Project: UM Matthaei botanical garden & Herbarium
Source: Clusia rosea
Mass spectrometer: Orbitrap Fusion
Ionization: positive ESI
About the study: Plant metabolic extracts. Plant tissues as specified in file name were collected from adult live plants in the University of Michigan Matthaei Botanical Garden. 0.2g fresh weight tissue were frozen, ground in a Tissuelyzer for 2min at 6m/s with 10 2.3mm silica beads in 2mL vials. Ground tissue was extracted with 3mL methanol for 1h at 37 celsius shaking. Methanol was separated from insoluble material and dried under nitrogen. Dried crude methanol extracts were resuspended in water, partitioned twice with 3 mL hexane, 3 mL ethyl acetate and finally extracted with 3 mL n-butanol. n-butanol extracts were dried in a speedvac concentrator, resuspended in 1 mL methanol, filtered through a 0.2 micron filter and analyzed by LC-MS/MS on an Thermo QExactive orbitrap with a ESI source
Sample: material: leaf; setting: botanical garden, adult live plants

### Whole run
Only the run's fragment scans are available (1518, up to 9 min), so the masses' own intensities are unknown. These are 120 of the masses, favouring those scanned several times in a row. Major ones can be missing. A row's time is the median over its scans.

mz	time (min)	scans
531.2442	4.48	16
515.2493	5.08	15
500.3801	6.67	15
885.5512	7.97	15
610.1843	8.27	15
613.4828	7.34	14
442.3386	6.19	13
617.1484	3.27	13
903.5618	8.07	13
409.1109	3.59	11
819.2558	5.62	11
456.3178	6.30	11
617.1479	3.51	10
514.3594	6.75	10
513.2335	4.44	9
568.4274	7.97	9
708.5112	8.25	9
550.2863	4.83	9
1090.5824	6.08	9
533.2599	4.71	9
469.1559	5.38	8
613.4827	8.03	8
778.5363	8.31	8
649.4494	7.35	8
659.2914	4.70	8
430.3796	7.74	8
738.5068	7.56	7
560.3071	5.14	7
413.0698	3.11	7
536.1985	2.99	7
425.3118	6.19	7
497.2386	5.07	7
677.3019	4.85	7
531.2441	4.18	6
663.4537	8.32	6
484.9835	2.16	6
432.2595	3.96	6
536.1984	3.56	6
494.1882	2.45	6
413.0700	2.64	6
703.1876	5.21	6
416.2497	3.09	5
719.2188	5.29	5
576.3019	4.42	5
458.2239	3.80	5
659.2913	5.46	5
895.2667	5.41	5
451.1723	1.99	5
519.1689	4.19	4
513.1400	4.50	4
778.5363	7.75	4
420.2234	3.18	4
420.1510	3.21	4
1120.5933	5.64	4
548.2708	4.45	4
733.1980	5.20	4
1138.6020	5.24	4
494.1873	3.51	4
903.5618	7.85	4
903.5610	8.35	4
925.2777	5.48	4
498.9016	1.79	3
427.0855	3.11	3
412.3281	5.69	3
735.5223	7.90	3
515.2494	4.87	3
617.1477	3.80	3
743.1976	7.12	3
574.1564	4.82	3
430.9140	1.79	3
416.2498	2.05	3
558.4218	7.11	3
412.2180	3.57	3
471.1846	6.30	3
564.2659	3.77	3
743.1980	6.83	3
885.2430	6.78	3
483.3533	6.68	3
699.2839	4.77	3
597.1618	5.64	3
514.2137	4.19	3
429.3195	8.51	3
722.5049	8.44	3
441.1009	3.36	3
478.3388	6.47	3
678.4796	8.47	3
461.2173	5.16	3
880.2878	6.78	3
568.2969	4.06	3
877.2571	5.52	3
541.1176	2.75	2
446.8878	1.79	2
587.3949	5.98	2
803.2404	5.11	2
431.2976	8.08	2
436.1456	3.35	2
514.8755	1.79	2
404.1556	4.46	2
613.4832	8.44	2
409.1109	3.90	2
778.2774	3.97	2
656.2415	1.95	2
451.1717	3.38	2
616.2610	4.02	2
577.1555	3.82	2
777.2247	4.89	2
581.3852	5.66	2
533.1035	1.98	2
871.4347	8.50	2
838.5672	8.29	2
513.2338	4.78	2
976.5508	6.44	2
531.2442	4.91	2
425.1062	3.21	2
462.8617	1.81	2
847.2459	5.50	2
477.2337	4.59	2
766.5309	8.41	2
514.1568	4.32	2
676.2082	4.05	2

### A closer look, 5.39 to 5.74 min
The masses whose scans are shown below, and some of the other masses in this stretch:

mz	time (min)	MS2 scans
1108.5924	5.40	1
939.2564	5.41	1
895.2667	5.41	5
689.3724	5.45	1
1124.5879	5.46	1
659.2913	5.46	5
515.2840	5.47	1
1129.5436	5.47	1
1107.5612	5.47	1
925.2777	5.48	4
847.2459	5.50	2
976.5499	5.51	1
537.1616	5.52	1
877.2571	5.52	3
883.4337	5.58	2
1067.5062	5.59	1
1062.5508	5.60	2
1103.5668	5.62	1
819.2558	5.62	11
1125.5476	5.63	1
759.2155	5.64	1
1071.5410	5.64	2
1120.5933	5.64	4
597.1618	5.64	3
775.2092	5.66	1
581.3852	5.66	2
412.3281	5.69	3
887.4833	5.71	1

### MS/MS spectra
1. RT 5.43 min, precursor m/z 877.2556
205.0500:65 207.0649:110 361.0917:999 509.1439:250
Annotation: Ion formula probably C44H45O19+. Another ion of the same compound would help confirm this. (p = 0.71).
Peak formulas, by exact mass:
- 509.1439 C27H25O10+
- 361.0917 C18H17O8+
- 207.0649 C11H11O4+
- 205.0500 C11H9O4+

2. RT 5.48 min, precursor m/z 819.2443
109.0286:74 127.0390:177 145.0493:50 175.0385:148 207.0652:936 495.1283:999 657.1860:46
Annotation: By mass alone: 109.0286 C6H5O2+. Formula: undetermined. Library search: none.

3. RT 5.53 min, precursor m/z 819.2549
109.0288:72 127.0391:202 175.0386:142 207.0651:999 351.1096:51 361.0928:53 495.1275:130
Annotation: By mass alone: 109.0288 C6H5O2+. Formula: undetermined. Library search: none.

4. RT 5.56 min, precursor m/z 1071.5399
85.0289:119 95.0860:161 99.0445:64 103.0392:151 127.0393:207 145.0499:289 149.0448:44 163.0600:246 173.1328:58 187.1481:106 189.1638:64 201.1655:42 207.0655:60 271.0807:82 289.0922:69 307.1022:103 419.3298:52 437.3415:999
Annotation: Ion formula probably C53H83O22+. (p = 0.57).
Peak formulas, by exact mass:
- 437.3415 C30H45O2+
- 419.3298 C30H43O+
- 307.1022 C12H19O9+
- 289.0922 C12H17O8+
- 271.0807 C12H15O7+
- 207.0655 C11H11O4+
- 189.1638 C14H21+
- 187.1481 C14H19+
- 173.1328 C13H17+
- 163.0600 C6H11O5+
- 149.0448 C5H9O5+
- 145.0499 C6H9O4+
- 103.0392 C4H7O3+
- 99.0445 C5H7O2+
- 95.0860 C7H11+
- 85.0289 C4H5O2+

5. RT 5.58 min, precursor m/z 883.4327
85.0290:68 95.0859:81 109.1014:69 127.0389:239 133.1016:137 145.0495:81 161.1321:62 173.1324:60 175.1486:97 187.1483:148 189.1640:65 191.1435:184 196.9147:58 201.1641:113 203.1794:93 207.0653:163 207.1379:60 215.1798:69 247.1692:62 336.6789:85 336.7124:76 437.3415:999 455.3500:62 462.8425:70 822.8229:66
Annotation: Ion formula probably C44H67O18+. (p = 0.59).
Peak formulas, by exact mass:
- 437.3415 C30H45O2+
- 247.1692 C16H23O2+
- 215.1798 C16H23+
- 207.1379 C13H19O2+
- 207.0653 C11H11O4+
- 203.1794 C15H23+
- 201.1641 C15H21+
- 191.1435 C13H19O+
- 189.1640 C14H21+
- 187.1483 C14H19+
- 175.1486 C13H19+
- 173.1324 C13H17+
- 161.1321 C12H17+
- 145.0495 C6H9O4+
- 133.1016 C10H13+
- 109.1014 C8H13+
- 95.0859 C7H11+
- 85.0290 C4H5O2+

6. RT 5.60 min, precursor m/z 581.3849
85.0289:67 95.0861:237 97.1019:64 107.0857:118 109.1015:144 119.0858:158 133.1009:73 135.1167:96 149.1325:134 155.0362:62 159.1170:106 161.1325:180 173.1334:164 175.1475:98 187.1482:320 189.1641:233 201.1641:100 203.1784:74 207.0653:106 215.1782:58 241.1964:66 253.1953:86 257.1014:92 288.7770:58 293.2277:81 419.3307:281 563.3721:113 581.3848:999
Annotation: Ion formula probably C36H53O6+. (p = 0.88).
Peak formulas, by exact mass:
- 581.3848 precursor
- 563.3721 C36H51O5+ (loss of H2O)
- 419.3307 C30H43O+ (loss of C6H10O5)
- 293.2277 C22H29+
- 257.1014 C12H17O6+
- 253.1953 C19H25+
- 207.0653 C11H11O4+
- 201.1641 C15H21+
- 189.1641 C14H21+
- 187.1482 C14H19+
- 175.1475 C13H19+
- 173.1334 C13H17+
- 161.1325 C12H17+
- 159.1170 C12H15+
- 149.1325 C11H17+
- 135.1167 C10H15+
- 133.1009 C10H13+
- 119.0858 C9H11+
- 109.1015 C8H13+
- 107.0857 C8H11+
- 97.1019 C7H13+
- 95.0861 C7H11+
- 85.0289 C4H5O2+

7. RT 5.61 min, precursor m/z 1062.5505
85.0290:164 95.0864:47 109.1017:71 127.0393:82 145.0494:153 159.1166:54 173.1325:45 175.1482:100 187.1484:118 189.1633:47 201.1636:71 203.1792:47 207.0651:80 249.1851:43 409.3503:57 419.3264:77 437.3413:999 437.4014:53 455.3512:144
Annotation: Ion C51H84NO22+, likely [M+NH4]+ of C51H80O22; structure open. This scan alone may not settle the call. (p = 0.82).
Peak formulas, by exact mass:
- 455.3512 C30H47O3+
- 437.3413 C30H45O2+
- 249.1851 C16H25O2+
- 207.0651 C11H11O4+
- 203.1792 C15H23+
- 201.1636 C15H21+
- 189.1633 C14H21+
- 187.1484 C14H19+
- 175.1482 C13H19+
- 173.1325 C13H17+
- 159.1166 C12H15+
- 145.0494 C6H9O4+
- 109.1017 C8H13+
- 95.0864 C7H11+
- 85.0290 C4H5O2+

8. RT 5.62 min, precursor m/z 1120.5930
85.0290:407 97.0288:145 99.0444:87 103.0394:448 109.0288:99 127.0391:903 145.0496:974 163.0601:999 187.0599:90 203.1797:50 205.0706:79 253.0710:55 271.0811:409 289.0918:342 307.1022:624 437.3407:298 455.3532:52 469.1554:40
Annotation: Ion formula probably C54H90NO23+. (p = 0.67).
Peak formulas, by exact mass:
- 469.1554 C18H29O14+
- 455.3532 C30H47O3+
- 437.3407 C30H45O2+
- 307.1022 C12H19O9+
- 289.0918 C12H17O8+
- 271.0811 C12H15O7+
- 253.0710 C12H13O6+
- 205.0706 C8H13O6+
- 203.1797 C15H23+
- 187.0599 C8H11O5+
- 163.0601 C6H11O5+
- 145.0496 C6H9O4+
- 109.0288 C6H5O2+
- 103.0394 C4H7O3+
- 99.0444 C5H7O2+
- 97.0288 C5H5O2+
- 85.0290 C4H5O2+

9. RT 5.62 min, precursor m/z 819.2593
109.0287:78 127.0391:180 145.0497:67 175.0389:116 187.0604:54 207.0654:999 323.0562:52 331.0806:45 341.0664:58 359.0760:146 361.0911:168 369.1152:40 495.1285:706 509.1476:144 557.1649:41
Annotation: By mass alone: 145.0497 C6H9O4+, 109.0287 C6H5O2+. Formula: undetermined. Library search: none.

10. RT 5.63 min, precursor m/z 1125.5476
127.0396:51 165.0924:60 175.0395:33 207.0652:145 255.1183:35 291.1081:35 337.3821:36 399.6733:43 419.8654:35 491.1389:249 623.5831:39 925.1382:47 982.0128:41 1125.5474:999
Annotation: Tentatively Glycoside st-j, CC1OC(OC2C(CO)OC(OCC3OC(OC(=O)C45CCC(C)(C)CC4C4=CCC6C7(C)CCC(OC8OC(C(=O)O)C(O)C(O)C8O)C(C)(C)C7CCC6(C)C4(C)CC5)C(O)C(O)C3O)C(O)C2O)C(O)C(O)C1O or a related isomer (C54H86O23, [M+Na]+). This scan alone may not settle the call. (p = 0.51).
Peak formulas, by exact mass:
- 1125.5474 precursor
- 337.3821 C24H49+
- 291.1081 C12H19O8+
- 207.0652 C11H11O4+
- 175.0395 C10H7O3+

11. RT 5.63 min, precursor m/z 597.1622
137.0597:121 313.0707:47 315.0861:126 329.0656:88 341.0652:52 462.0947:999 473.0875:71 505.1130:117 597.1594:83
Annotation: Ion formula probably C30H29O13+. (p = 0.64).
Peak formulas, by exact mass:
- 597.1594 precursor
- 505.1130 C27H21O10+ (loss of C3H8O3)
- 462.0947 C25H18O9+•
- 341.0652 C18H13O7+
- 329.0656 C17H13O7+
- 315.0861 C17H15O6+
- 313.0707 C17H13O6+
- 137.0597 C8H9O2+

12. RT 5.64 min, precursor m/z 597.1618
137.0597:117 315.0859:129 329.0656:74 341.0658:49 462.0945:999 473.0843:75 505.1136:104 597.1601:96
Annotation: Ion formula probably C30H29O13+. (p = 0.64).
Peak formulas, by exact mass:
- 597.1601 precursor
- 505.1136 C27H21O10+ (loss of C3H8O3)
- 462.0945 C25H18O9+•
- 341.0658 C18H13O7+
- 329.0656 C17H13O7+
- 315.0859 C17H15O6+
- 137.0597 C8H9O2+

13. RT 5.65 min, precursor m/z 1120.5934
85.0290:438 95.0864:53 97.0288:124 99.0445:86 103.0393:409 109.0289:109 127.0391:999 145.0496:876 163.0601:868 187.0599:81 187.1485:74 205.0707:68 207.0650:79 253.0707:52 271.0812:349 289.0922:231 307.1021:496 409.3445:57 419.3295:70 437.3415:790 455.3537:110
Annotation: Appears at about the same time as scan 10, and the two masses fit one molecule, C54H86O23, as [M+Na]+ there and [M+NH4]+ here. So this ion is probably C54H90NO23+.
Peak formulas, by exact mass:
- 455.3537 C30H47O3+
- 437.3415 C30H45O2+
- 419.3295 C30H43O+
- 307.1021 C12H19O9+
- 289.0922 C12H17O8+
- 271.0812 C12H15O7+
- 253.0707 C12H13O6+
- 207.0650 C11H11O4+
- 205.0707 C8H13O6+
- 187.1485 C14H19+
- 187.0599 C8H11O5+
- 163.0601 C6H11O5+
- 145.0496 C6H9O4+
- 109.0289 C6H5O2+
- 103.0393 C4H7O3+
- 99.0445 C5H7O2+
- 97.0288 C5H5O2+
- 95.0864 C7H11+
- 85.0290 C4H5O2+

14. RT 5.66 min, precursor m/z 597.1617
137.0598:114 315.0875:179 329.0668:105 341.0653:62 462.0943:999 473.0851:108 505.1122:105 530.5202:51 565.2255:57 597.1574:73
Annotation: Ion formula probably C30H29O13+. (p = 0.64).
Peak formulas, by exact mass:
- 597.1574 precursor
- 505.1122 C27H21O10+ (loss of C3H8O3)
- 462.0943 C25H18O9+•
- 341.0653 C18H13O7+
- 329.0668 C17H13O7+
- 315.0875 C17H15O6+
- 137.0598 C8H9O2+

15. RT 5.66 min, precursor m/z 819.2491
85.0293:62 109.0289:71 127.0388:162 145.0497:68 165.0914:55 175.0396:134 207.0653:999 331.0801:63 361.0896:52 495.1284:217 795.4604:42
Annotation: Ion formula probably C42H43O17+. (p = 0.76). Likely class: Anthracenes. This scan alone may not settle the call.
Peak formulas, by exact mass:
- 495.1284 C26H23O10+
- 331.0801 C17H15O7+
- 207.0653 C11H11O4+
- 175.0396 C10H7O3+
- 165.0914 C10H13O2+
- 145.0497 C6H9O4+
- 109.0289 C6H5O2+
- 85.0293 C4H5O2+

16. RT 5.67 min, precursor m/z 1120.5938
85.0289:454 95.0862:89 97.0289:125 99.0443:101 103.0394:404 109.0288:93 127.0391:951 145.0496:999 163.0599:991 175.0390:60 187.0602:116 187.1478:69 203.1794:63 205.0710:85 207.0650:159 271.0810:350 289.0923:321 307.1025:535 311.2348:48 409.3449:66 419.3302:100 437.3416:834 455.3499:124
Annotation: Comes out with scan 10, and the two masses fit one molecule, C54H86O23, as [M+Na]+ there and [M+NH4]+ here. So this ion is probably C54H90NO23+.
Peak formulas, by exact mass:
- 437.3416 C30H45O2+
- 419.3302 C30H43O+
- 307.1025 C12H19O9+
- 289.0923 C12H17O8+
- 271.0810 C12H15O7+
- 207.0650 C11H11O4+
- 205.0710 C8H13O6+
- 203.1794 C15H23+
- 187.1478 C14H19+
- 187.0602 C8H11O5+
- 175.0390 C10H7O3+
- 163.0599 C6H11O5+
- 145.0496 C6H9O4+
- 109.0288 C6H5O2+
- 103.0394 C4H7O3+
- 99.0443 C5H7O2+
- 97.0289 C5H5O2+
- 95.0862 C7H11+
- 85.0289 C4H5O2+

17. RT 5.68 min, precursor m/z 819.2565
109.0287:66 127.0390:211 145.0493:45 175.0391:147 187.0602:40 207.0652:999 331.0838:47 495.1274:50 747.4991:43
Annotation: By mass alone: 109.0287 C6H5O2+. Formula: undetermined. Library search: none.

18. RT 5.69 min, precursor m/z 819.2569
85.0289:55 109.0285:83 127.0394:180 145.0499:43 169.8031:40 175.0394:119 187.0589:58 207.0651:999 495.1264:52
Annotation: By mass alone: 109.0285 C6H5O2+, 85.0289 C4H5O2+. Formula: undetermined. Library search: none.

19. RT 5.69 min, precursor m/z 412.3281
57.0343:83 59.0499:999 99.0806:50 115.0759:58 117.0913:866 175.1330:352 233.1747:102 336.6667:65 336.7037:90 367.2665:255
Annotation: Ion C20H46NO7+, likely [M+NH4]+ of C20H42O7; structure open. (p = 0.96). Likely class: Organooxygen compounds.
Ranked candidates for C20H42O7 [M+NH4]+:
- CCOC(C)COC(C)COC(C)COC(C)COC(C)COC(C)CO: 0.24
- CCOCC(C)OCC(C)OCC(C)OCC(C)OCC(C)OCC(C)O: 0.20
- other: 0.56
Peak formulas, by exact mass:
- 175.1330 C9H19O3+
- 117.0913 C6H13O2+
- 115.0759 C6H11O2+
- 99.0806 C6H11O+
- 59.0499 C3H7O+
- 57.0343 C3H5O+

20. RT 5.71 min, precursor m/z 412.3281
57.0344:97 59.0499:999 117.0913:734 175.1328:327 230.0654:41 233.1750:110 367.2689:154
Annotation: Ion C20H46NO7+, likely [M+NH4]+ of C20H42O7; structure open. (p = 0.97). Likely class: Organooxygen compounds.
Ranked candidates for C20H42O7 [M+NH4]+:
- CCOC(C)COC(C)COC(C)COC(C)COC(C)COC(C)CO: 0.24
- CCOCC(C)OCC(C)OCC(C)OCC(C)OCC(C)OCC(C)O: 0.20
- other: 0.56
Peak formulas, by exact mass:
- 367.2689 C18H39O7+ (loss of C2H7N)
- 175.1328 C9H19O3+
- 117.0913 C6H13O2+
- 59.0499 C3H7O+
- 57.0344 C3H5O+

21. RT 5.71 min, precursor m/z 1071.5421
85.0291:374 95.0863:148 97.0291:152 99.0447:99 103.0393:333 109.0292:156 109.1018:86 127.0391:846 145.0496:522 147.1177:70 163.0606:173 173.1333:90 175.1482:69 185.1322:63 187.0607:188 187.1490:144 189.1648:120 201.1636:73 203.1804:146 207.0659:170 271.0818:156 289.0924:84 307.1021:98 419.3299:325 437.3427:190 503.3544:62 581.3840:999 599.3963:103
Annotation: Ion formula probably C53H83O22+. Another ion of the same compound would help confirm this. (p = 0.53).
Peak formulas, by exact mass:
- 599.3963 C36H55O7+
- 503.3544 C34H47O3+
- 437.3427 C30H45O2+
- 419.3299 C30H43O+
- 307.1021 C12H19O9+
- 289.0924 C12H17O8+
- 271.0818 C12H15O7+
- 207.0659 C11H11O4+
- 203.1804 C15H23+
- 201.1636 C15H21+
- 189.1648 C14H21+
- 187.1490 C14H19+
- 187.0607 C8H11O5+
- 185.1322 C14H17+
- 175.1482 C13H19+
- 173.1333 C13H17+
- 163.0606 C6H11O5+
- 147.1177 C11H15+
- 145.0496 C6H9O4+
- 109.1018 C8H13+
- 109.0292 C6H5O2+
- 103.0393 C4H7O3+
- 99.0447 C5H7O2+
- 97.0291 C5H5O2+
- 95.0863 C7H11+
- 85.0291 C4H5O2+

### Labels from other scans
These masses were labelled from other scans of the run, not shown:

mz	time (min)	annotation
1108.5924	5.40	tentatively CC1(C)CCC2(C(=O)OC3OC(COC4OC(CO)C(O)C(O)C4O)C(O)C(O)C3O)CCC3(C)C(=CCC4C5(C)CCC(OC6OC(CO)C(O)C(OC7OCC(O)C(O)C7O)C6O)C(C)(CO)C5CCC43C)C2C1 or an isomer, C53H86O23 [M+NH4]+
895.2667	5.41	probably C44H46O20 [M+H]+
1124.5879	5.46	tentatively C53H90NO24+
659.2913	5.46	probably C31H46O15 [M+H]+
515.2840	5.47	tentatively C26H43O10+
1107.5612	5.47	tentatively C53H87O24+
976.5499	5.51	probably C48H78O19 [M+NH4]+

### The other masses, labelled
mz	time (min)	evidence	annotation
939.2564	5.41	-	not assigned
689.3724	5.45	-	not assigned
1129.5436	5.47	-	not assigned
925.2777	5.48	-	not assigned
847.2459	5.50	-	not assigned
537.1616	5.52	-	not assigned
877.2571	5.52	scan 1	tentatively C44H45O19+
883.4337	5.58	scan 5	tentatively C44H67O18+
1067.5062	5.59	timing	probably [M+Na]+ of the molecule that gives 1062.5508 (C51H80O22)
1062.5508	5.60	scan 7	probably C51H80O22 [M+NH4]+
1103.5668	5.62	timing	probably [M+H]+ of the molecule that gives 1125.5476 (tentatively Glycoside st-j or an isomer)
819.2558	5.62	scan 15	tentatively C42H43O17+
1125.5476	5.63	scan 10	tentatively Glycoside st-j or an isomer, C54H86O23 [M+Na]+
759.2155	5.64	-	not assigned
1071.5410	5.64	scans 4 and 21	tentatively C53H83O22+
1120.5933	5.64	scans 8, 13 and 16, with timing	probably [M+NH4]+ of the molecule that gives 1125.5476 (tentatively Glycoside st-j or an isomer)
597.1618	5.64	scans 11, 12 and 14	tentatively C30H29O13+
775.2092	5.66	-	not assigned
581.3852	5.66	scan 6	tentatively C36H53O6+
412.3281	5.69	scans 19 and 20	probably C20H42O7 [M+NH4]+
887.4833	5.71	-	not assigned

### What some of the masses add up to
- At 5.60 min, 2 masses probably come from one molecule, C51H80O22: 1062.5508 [M+NH4]+ and 1067.5062 [M+Na]+.
- At 5.63 min, 3 masses probably come from one molecule, tentatively Glycoside st-j or an isomer (C54H86O23): 1125.5476 [M+Na]+, 1103.5668 [M+H]+ and 1120.5933 [M+NH4]+.